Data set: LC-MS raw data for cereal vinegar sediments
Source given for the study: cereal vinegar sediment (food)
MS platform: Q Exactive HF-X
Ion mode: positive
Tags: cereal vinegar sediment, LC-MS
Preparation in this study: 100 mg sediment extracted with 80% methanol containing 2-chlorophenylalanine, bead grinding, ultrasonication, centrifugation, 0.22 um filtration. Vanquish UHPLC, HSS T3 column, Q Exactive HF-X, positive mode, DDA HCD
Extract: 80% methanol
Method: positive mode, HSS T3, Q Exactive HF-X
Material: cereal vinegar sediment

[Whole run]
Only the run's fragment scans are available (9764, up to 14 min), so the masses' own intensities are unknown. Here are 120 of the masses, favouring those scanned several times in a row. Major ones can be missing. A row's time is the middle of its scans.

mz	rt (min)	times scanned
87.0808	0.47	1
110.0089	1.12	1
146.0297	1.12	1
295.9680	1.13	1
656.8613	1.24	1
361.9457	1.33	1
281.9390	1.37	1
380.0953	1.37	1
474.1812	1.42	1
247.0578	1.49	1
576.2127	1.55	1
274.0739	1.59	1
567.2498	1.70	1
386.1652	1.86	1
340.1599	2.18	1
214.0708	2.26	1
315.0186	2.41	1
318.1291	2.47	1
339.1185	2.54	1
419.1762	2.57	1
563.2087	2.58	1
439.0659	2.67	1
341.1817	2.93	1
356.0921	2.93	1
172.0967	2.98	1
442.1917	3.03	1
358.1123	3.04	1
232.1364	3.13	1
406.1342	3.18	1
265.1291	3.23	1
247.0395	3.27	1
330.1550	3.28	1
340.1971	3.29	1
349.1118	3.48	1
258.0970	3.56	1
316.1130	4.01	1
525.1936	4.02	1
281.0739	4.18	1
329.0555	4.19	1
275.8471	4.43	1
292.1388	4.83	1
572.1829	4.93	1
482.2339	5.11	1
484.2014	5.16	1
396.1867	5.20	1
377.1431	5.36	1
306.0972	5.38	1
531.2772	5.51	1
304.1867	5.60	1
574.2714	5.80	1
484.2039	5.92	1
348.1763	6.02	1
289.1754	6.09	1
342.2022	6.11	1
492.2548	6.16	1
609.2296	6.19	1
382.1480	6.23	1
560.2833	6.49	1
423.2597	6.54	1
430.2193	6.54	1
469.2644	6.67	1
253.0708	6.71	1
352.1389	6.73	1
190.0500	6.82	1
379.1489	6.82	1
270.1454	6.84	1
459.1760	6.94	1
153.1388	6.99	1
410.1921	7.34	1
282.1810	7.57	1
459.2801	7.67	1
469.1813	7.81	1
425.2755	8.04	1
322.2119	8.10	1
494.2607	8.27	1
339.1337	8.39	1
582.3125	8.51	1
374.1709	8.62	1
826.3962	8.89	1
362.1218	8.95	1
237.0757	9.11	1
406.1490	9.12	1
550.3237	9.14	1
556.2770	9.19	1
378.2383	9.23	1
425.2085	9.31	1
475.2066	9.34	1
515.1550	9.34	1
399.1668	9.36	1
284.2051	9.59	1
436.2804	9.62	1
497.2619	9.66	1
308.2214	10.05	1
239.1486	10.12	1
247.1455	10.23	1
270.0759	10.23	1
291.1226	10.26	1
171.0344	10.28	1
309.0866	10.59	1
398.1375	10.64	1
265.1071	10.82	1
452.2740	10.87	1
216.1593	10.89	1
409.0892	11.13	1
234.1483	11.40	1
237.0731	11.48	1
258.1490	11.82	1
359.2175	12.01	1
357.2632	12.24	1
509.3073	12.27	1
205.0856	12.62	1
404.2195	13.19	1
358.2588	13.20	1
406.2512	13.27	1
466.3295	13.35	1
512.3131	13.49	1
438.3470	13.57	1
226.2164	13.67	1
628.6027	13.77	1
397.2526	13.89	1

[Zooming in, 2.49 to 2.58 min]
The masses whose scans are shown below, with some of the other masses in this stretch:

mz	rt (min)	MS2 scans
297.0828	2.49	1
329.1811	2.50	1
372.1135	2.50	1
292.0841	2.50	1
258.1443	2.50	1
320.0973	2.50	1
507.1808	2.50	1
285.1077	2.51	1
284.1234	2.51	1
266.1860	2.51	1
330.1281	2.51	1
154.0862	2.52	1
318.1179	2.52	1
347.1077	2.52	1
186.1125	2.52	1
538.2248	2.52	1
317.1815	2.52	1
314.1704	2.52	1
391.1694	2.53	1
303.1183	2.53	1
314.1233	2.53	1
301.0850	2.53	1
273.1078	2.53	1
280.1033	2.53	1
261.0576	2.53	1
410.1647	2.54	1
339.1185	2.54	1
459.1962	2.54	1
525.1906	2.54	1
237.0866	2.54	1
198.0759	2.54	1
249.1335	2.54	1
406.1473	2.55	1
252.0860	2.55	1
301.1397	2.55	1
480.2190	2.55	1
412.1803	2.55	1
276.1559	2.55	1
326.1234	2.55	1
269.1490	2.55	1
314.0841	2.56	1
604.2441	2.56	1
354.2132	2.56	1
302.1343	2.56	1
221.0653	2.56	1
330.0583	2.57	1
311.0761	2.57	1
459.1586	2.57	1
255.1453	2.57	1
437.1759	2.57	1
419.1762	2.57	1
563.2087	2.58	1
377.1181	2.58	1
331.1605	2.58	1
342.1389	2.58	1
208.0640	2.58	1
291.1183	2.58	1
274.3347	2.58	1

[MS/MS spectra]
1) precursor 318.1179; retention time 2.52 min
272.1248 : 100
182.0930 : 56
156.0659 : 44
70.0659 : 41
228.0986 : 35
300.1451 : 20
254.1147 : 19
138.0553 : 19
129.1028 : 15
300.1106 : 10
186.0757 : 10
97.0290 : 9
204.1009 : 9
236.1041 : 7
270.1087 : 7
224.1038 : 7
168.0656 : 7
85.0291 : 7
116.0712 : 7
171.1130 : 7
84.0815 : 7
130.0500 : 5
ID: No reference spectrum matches. Formula: undetermined. Neutral losses: C6H10O5 to 156.0659, C6H12O6 to 138.0553. By mass alone: 156.0659 C7H10NO3+, 138.0553 C7H8NO2+, 130.0500 C5H8NO3+, 129.1028 C6H13N2O+, 116.0712 C5H10NO2+, 97.0290 C5H5O2+, 85.0291 C4H5O2+, 84.0815 C5H10N+, 70.0659 C4H8N+.

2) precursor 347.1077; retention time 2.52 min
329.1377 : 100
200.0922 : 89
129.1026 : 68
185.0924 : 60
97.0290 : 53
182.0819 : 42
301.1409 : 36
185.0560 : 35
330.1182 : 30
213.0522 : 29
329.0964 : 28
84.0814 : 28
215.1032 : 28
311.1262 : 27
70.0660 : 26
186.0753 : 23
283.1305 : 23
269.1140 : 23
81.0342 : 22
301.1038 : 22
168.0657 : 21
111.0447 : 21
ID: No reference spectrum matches. Formula: undetermined. Neutral losses: CH2O2 to 301.1038, C6H10O5 to 185.0560. By mass alone: 129.1026 C6H13N2O+, 111.0447 C6H7O2+, 97.0290 C5H5O2+, 84.0814 C5H10N+, 81.0342 C5H5O+, 70.0660 C4H8N+.

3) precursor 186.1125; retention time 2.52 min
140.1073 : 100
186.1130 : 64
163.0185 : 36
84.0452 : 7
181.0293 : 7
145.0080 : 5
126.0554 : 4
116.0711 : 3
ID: Ion C9H16NO3+, likely [M+H]+ of C9H15NO3; structure open.
Peak assignments: 84.0452: C4H6NO+ | 140.1073: C8H14NO+ (loss of CH2O2) | 186.1130: precursor

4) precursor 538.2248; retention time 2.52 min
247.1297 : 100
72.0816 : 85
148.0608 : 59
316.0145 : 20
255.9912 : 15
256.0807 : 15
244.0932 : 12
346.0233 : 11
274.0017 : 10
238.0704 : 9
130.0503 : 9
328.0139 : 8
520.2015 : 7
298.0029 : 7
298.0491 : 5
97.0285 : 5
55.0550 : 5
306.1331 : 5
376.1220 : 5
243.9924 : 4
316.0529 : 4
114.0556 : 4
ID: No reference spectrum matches. Formula: undetermined. By mass alone: 130.0503 C5H8NO3+, 97.0285 C5H5O2+, 72.0816 C4H10N+.

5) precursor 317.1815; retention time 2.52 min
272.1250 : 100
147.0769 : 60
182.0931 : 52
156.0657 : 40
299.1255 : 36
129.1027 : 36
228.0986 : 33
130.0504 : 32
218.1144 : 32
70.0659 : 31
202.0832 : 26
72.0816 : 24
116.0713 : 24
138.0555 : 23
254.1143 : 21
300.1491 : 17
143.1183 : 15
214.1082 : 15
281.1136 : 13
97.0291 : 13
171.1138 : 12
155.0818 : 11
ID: Ion formula probably C13H25N4O5+.
Peak assignments: 70.0659: C4H8N+ | 72.0816: C4H10N+ | 97.0291: C5H5O2+ | 116.0713: C5H10NO2+ | 129.1027: C6H13N2O+ | 130.0504: C5H8NO3+ | 138.0555: C7H8NO2+ | 143.1183: C7H15N2O+ | 147.0769: C5H11N2O3+ | 155.0818: C7H11N2O2+ | 156.0657: C7H10NO3+ | 171.1138: C8H15N2O2+ | 182.0931: C8H12N3O2+ | 202.0832: C7H12N3O4+ | 214.1082: C10H16NO4+ | 218.1144: C8H16N3O4+ (loss of C5H9NO) | 228.0986: C9H14N3O4+ (loss of C4H11NO) | 254.1143: C11H16N3O4+ | 272.1250: C11H18N3O5+ (loss of C2H7N)

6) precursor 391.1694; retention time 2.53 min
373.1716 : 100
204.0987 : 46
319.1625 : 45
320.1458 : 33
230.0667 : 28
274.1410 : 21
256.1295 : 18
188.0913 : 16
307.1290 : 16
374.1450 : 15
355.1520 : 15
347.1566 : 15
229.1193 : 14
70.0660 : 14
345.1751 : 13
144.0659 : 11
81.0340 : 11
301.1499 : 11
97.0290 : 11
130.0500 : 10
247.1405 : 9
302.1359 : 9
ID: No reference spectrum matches. Formula: undetermined. Neutral losses: NH3 to 374.1450, C8H13NO5 to 188.0913. By mass alone: 144.0659 C6H10NO3+, 130.0500 C5H8NO3+, 97.0290 C5H5O2+, 81.0340 C5H5O+, 70.0660 C4H8N+.

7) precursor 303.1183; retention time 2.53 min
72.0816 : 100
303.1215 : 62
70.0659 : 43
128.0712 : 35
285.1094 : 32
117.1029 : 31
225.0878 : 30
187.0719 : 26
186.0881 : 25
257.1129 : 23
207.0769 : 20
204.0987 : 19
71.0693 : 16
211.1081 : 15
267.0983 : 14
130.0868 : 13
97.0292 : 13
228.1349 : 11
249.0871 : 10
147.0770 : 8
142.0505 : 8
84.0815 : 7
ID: Ion formula probably C12H19N2O7+. This ion alone may not settle the call.
Peak assignments: 70.0659: C4H8N+ | 72.0816: C4H10N+ | 84.0815: C5H10N+ | 97.0292: C5H5O2+ | 117.1029: C5H13N2O+ | 128.0712: C6H10NO2+ | 130.0868: C6H12NO2+ | 142.0505: C6H8NO3+ | 147.0770: C5H11N2O3+ | 187.0719: C7H11N2O4+ | 207.0769: C10H11N2O3+ | 211.1081: C10H15N2O3+ (loss of C2H4O4) | 225.0878: C10H13N2O4+ (loss of C2H6O3) | 267.0983: C12H15N2O5+ (loss of 2 H2O) | 285.1094: C12H17N2O6+ (loss of H2O) | 303.1215: precursor

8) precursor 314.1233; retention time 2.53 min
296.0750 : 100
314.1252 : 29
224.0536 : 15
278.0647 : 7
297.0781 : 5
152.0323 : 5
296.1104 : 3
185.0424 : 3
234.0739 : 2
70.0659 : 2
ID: Ion formula probably C14H20NO7+. This ion alone may not settle the call.

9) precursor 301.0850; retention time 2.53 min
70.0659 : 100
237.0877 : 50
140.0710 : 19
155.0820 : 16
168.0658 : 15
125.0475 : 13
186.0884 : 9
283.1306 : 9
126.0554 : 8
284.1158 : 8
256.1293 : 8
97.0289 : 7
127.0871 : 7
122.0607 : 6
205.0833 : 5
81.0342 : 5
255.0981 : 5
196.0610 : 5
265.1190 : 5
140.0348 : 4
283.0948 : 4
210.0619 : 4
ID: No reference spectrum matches. Formula candidates: C12H17N2O5S+ 0.59. If right, neutral C12H16N2O5S, [M+H]+. Assuming C12H17N2O5S+: peaks explained: 255.0981 C11H15N2O5+, 237.0877 C11H13N2O4+, 205.0833 C7H13N2O5+, 196.0610 C9H10NO4+, 168.0658 C8H10NO3+, 155.0820 C7H11N2O2+, 140.0710 C7H10NO2+, 140.0348 C6H6NO3+, 127.0871 C6H11N2O+, 126.0554 C6H8NO2+, 122.0607 C7H8NO+, 97.0289 C5H5O2+, 81.0342 C5H5O+, 70.0659 C4H8N+.

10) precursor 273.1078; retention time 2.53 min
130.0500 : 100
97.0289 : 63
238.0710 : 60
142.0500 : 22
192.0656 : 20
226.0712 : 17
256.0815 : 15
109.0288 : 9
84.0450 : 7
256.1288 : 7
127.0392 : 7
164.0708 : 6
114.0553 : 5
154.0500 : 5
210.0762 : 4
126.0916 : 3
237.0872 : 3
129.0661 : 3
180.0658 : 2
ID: Composition C11H17N2O6+; not identified further. Likely class: Carboxylic acids and derivatives.
Peak assignments: 84.0450: C4H6NO+ | 97.0289: C5H5O2+ | 109.0288: C6H5O2+ | 114.0553: C5H8NO2+ | 127.0392: C6H7O3+ | 130.0500: C5H8NO3+ | 142.0500: C6H8NO3+ | 154.0500: C7H8NO3+ | 164.0708: C9H10NO2+ | 192.0656: C10H10NO3+ | 210.0762: C10H12NO4+ (loss of CH5NO2) | 226.0712: C10H12NO5+ (loss of CH5NO)

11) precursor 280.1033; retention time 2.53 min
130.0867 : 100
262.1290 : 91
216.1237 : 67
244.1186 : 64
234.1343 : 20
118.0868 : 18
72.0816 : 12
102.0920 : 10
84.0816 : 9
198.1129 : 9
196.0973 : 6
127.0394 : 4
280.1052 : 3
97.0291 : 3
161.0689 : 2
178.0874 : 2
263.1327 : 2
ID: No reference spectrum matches. Formula: undetermined. By mass alone: 130.0867 C6H12NO2+, 118.0868 C5H12NO2+, 102.0920 C5H12NO+, 84.0816 C5H10N+, 72.0816 C4H10N+.

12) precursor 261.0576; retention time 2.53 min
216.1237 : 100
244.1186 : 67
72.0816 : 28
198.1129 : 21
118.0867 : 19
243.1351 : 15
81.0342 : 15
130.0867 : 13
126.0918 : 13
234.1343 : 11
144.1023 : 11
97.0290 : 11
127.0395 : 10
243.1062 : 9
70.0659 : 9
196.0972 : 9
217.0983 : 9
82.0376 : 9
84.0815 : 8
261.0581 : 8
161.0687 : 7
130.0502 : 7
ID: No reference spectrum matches. Formula: undetermined. By mass alone: 97.0290 C5H5O2+, 81.0342 C5H5O+.

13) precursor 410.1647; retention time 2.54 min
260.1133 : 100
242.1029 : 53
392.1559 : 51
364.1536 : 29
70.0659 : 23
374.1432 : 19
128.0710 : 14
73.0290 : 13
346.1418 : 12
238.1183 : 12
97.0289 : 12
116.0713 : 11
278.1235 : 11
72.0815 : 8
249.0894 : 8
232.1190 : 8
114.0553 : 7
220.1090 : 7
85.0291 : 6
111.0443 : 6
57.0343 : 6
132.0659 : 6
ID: Ion C16H28NO11+, likely [M+H]+ of C16H27NO11; structure open.
Peak assignments: 57.0343: C3H5O+ | 70.0659: C4H8N+ | 72.0815: C4H10N+ | 73.0290: C3H5O2+ | 85.0291: C4H5O2+ | 97.0289: C5H5O2+ | 111.0443: C6H7O2+ | 114.0553: C5H8NO2+ | 116.0713: C5H10NO2+ | 128.0710: C6H10NO2+ | 132.0659: C5H10NO3+ | 232.1190: C10H18NO5+ | 242.1029: C11H16NO5+ | 260.1133: C11H18NO6+ | 392.1559: C16H26NO10+ (loss of H2O)

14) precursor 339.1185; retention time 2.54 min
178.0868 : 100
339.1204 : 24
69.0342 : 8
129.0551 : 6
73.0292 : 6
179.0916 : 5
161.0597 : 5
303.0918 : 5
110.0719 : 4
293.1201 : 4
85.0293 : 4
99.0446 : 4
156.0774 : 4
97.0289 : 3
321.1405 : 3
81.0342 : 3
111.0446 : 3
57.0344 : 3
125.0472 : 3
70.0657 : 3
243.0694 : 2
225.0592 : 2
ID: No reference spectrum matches. Formula: undetermined. By mass alone: 129.0551 C6H9O3+, 73.0292 C3H5O2+, 69.0342 C4H5O+.

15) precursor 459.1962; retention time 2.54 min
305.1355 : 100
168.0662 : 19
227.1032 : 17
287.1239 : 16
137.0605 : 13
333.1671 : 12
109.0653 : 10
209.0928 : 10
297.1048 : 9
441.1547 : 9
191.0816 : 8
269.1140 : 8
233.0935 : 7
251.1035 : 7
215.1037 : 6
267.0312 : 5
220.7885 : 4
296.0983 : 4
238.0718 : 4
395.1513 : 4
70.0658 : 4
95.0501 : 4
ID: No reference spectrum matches. Formula: undetermined. By mass alone: 168.0662 C8H10NO3+, 137.0605 C8H9O2+, 109.0653 C7H9O+.

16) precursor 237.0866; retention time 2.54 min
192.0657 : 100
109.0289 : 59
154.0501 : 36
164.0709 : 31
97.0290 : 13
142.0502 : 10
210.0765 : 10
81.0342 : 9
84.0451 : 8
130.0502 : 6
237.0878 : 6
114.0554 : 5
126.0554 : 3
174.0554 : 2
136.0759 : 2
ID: Composition C11H13N2O4+; not identified further.
Peak assignments: 81.0342: C5H5O+ | 84.0451: C4H6NO+ | 97.0290: C5H5O2+ | 109.0289: C6H5O2+ | 114.0554: C5H8NO2+ | 130.0502: C5H8NO3+ | 142.0502: C6H8NO3+ (loss of C5H5NO) | 154.0501: C7H8NO3+ (loss of C4H5NO) | 164.0709: C9H10NO2+ (loss of C2H3NO2) | 192.0657: C10H10NO3+ (loss of CH3NO) | 210.0765: C10H12NO4+ (loss of HCN) | 237.0878: precursor

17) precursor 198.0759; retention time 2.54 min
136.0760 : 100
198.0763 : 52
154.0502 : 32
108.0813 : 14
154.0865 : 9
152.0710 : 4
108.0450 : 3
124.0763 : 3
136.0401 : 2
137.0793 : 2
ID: Composition C9H12NO4+; not identified further. May be an in-source fragment.
Peak assignments: 108.0813: C7H10N+ (loss of C2H2O4) | 136.0760: C8H10NO+ (loss of CH2O3) | 154.0502: C7H8NO3+ (loss of C2H4O) | 154.0865: C8H12NO2+ (loss of CO2) | 198.0763: precursor

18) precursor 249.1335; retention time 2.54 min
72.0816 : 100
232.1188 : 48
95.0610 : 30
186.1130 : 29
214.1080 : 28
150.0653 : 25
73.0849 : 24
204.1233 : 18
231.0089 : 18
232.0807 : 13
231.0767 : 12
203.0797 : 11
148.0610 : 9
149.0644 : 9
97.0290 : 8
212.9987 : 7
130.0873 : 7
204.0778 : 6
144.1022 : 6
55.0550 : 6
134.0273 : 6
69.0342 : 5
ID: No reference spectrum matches. Formula: undetermined. By mass alone: 144.1022 C7H14NO2+, 130.0873 C6H12NO2+, 95.0610 C5H7N2+, 72.0816 C4H10N+, 69.0342 C4H5O+, 55.0550 C4H7+.

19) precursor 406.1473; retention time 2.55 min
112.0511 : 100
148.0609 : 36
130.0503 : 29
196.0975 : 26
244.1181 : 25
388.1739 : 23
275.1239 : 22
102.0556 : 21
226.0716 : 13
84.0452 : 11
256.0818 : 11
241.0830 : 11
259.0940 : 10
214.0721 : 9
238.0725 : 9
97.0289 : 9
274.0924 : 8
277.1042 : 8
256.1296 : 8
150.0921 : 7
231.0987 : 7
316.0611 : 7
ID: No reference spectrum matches. Formula candidates: C16H20N7O6+ 0.23. By mass alone: 150.0921 C9H12NO+, 148.0609 C5H10NO4+, 130.0503 C5H8NO3+, 112.0511 C4H6N3O+, 102.0556 C4H8NO2+, 97.0289 C5H5O2+, 84.0452 C4H6NO+.

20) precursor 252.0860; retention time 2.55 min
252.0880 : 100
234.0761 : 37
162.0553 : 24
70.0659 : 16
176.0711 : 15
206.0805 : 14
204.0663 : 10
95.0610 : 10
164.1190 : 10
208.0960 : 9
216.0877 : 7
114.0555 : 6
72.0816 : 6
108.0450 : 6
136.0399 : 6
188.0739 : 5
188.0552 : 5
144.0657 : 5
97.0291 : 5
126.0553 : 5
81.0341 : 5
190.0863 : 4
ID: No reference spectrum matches. Formula: undetermined. Neutral losses: H2O to 234.0761, CH2O2 to 206.0805. By mass alone: 144.0657 C6H10NO3+, 126.0553 C6H8NO2+, 114.0555 C5H8NO2+, 108.0450 C6H6NO+, 97.0291 C5H5O2+, 95.0610 C5H7N2+, 81.0341 C5H5O+, 72.0816 C4H10N+, 70.0659 C4H8N+.

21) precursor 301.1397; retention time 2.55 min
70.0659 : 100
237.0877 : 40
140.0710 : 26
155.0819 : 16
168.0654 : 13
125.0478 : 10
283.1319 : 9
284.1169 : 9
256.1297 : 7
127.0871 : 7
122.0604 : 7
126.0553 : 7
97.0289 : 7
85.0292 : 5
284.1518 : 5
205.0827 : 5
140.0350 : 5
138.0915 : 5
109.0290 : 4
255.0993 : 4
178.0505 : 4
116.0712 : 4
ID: Ion formula probably C13H21N2O6+.
Peak assignments: 70.0659: C4H8N+ | 85.0292: C4H5O2+ | 97.0289: C5H5O2+ | 109.0290: C6H5O2+ | 116.0712: C5H10NO2+ | 122.0604: C7H8NO+ | 126.0553: C6H8NO2+ | 127.0871: C6H11N2O+ | 138.0915: C8H12NO+ | 140.0350: C6H6NO3+ | 140.0710: C7H10NO2+ | 155.0819: C7H11N2O2+ | 168.0654: C8H10NO3+ | 205.0827: C7H13N2O5+ (loss of C6H8O) | 237.0877: C11H13N2O4+ | 255.0993: C11H15N2O5+ (loss of C2H6O)

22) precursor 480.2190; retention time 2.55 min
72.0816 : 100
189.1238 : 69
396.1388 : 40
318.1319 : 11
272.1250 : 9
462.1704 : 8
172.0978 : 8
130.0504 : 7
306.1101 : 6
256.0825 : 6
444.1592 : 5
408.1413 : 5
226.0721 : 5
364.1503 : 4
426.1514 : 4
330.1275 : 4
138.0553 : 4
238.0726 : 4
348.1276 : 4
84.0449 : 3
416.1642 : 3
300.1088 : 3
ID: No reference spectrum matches. Formula: undetermined. By mass alone: 172.0978 C8H14NO3+, 130.0504 C5H8NO3+, 72.0816 C4H10N+.

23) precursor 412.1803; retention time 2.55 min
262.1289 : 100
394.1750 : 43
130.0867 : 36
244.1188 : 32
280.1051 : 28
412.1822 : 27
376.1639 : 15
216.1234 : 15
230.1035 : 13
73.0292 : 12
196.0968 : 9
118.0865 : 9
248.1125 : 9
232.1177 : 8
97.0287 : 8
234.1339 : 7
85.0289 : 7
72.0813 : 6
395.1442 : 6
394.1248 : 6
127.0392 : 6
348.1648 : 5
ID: Ion C16H30NO11+, likely [M+H]+ of C16H29NO11; structure open. Likely class: Carboxylic acids and derivatives.
Peak assignments: 72.0813: C4H10N+ | 73.0292: C3H5O2+ | 85.0289: C4H5O2+ | 97.0287: C5H5O2+ | 118.0865: C5H12NO2+ | 127.0392: C6H7O3+ | 130.0867: C6H12NO2+ | 196.0968: C10H14NO3+ | 216.1234: C10H18NO4+ | 230.1035: C10H16NO5+ | 234.1339: C10H20NO5+ | 244.1188: C11H18NO5+ | 262.1289: C11H20NO6+ | 412.1822: precursor

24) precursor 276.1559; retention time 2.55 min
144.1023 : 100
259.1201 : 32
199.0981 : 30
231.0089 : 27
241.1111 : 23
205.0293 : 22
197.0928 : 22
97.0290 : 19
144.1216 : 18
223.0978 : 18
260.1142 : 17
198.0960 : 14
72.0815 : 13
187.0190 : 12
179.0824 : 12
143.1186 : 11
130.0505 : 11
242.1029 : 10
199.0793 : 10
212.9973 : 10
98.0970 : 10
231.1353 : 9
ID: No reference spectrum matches. Formula: undetermined. By mass alone: 144.1023 C7H14NO2+, 143.1186 C7H15N2O+, 130.0505 C5H8NO3+, 98.0970 C6H12N+, 97.0290 C5H5O2+, 72.0815 C4H10N+.

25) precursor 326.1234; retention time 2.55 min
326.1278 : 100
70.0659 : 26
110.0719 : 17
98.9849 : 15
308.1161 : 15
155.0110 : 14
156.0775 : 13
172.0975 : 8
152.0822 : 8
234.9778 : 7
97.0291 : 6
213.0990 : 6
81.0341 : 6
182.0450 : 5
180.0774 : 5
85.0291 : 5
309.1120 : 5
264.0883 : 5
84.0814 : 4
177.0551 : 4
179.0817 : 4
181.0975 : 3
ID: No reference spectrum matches. Formula: undetermined. By mass alone: 172.0975 C8H14NO3+, 156.0775 C6H10N3O2+, 152.0822 C7H10N3O+, 110.0719 C5H8N3+, 97.0291 C5H5O2+, 85.0291 C4H5O2+, 84.0814 C5H10N+, 81.0341 C5H5O+, 70.0659 C4H8N+.

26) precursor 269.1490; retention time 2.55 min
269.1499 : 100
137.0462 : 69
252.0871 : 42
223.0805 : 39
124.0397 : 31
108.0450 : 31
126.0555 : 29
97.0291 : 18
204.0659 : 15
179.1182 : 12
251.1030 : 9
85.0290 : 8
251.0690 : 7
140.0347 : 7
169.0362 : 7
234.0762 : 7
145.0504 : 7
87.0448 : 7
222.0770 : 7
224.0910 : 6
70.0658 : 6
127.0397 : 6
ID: Composition C13H21N2O4+; not identified further. This ion alone may not settle the call.

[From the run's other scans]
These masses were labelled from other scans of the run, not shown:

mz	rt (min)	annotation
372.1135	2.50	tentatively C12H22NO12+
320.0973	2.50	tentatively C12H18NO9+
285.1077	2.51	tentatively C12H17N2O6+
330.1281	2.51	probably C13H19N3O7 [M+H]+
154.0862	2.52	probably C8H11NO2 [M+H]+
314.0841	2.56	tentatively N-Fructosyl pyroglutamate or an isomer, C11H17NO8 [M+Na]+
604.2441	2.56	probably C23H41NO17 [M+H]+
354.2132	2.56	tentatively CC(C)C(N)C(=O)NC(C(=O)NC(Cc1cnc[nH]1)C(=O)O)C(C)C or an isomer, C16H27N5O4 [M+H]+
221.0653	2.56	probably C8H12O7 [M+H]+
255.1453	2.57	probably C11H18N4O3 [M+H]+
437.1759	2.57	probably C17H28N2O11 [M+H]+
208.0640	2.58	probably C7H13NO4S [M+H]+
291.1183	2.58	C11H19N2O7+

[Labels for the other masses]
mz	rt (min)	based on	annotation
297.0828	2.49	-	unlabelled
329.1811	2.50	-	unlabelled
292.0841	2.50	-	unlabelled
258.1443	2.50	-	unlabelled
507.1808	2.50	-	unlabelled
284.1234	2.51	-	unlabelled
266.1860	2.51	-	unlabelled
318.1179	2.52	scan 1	unlabelled
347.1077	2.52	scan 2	unlabelled
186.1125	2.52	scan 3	probably C9H15NO3 [M+H]+
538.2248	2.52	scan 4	unlabelled
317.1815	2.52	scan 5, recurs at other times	tentatively C13H25N4O5+ (perhaps background, or a peak's tail)
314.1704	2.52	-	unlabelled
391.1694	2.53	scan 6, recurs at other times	unlabelled (perhaps background, or a peak's tail)
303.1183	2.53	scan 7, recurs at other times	tentatively C12H19N2O7+ (perhaps background, or a peak's tail)
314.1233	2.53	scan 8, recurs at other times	tentatively C14H20NO7+ (perhaps background, or a peak's tail)
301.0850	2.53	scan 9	unlabelled
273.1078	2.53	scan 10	C11H17N2O6+
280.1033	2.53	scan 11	unlabelled
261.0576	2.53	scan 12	unlabelled
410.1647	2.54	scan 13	probably C16H27NO11 [M+H]+
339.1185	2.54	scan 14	unlabelled
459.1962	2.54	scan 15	unlabelled
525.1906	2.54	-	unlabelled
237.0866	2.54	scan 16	C11H13N2O4+
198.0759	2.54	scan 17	C9H12NO4+
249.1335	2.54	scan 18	unlabelled
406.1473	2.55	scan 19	unlabelled
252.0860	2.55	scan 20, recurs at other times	unlabelled (perhaps background, or a peak's tail)
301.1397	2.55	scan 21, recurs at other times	tentatively C13H21N2O6+ (perhaps background, or a peak's tail)
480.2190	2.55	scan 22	unlabelled
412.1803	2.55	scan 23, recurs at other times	probably C16H29NO11 [M+H]+ (perhaps background, or a peak's tail)
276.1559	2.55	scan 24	unlabelled
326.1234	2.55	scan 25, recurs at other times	unlabelled (perhaps background, or a peak's tail)
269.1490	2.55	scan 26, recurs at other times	probably C13H21N2O4+ (perhaps background, or a peak's tail)
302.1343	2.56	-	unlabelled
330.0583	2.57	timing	probably [M+K]+ of the molecule that gives 314.0841 (tentatively N-Fructosyl pyroglutamate or an isomer)
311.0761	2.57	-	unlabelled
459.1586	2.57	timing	probably [M+Na]+ of the molecule that gives 437.1759 (C17H28N2O11)
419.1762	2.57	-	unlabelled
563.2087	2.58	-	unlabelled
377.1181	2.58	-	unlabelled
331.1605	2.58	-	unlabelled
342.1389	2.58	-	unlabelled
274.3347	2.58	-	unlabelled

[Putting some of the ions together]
- At 2.56 min, 2 masses probably come from one molecule, tentatively N-Fructosyl pyroglutamate or an isomer (C11H17NO8): 314.0841 [M+Na]+ and 330.0583 [M+K]+.
- At 2.57 min, 2 masses probably come from one molecule, C17H28N2O11: 437.1759 [M+H]+ and 459.1586 [M+Na]+.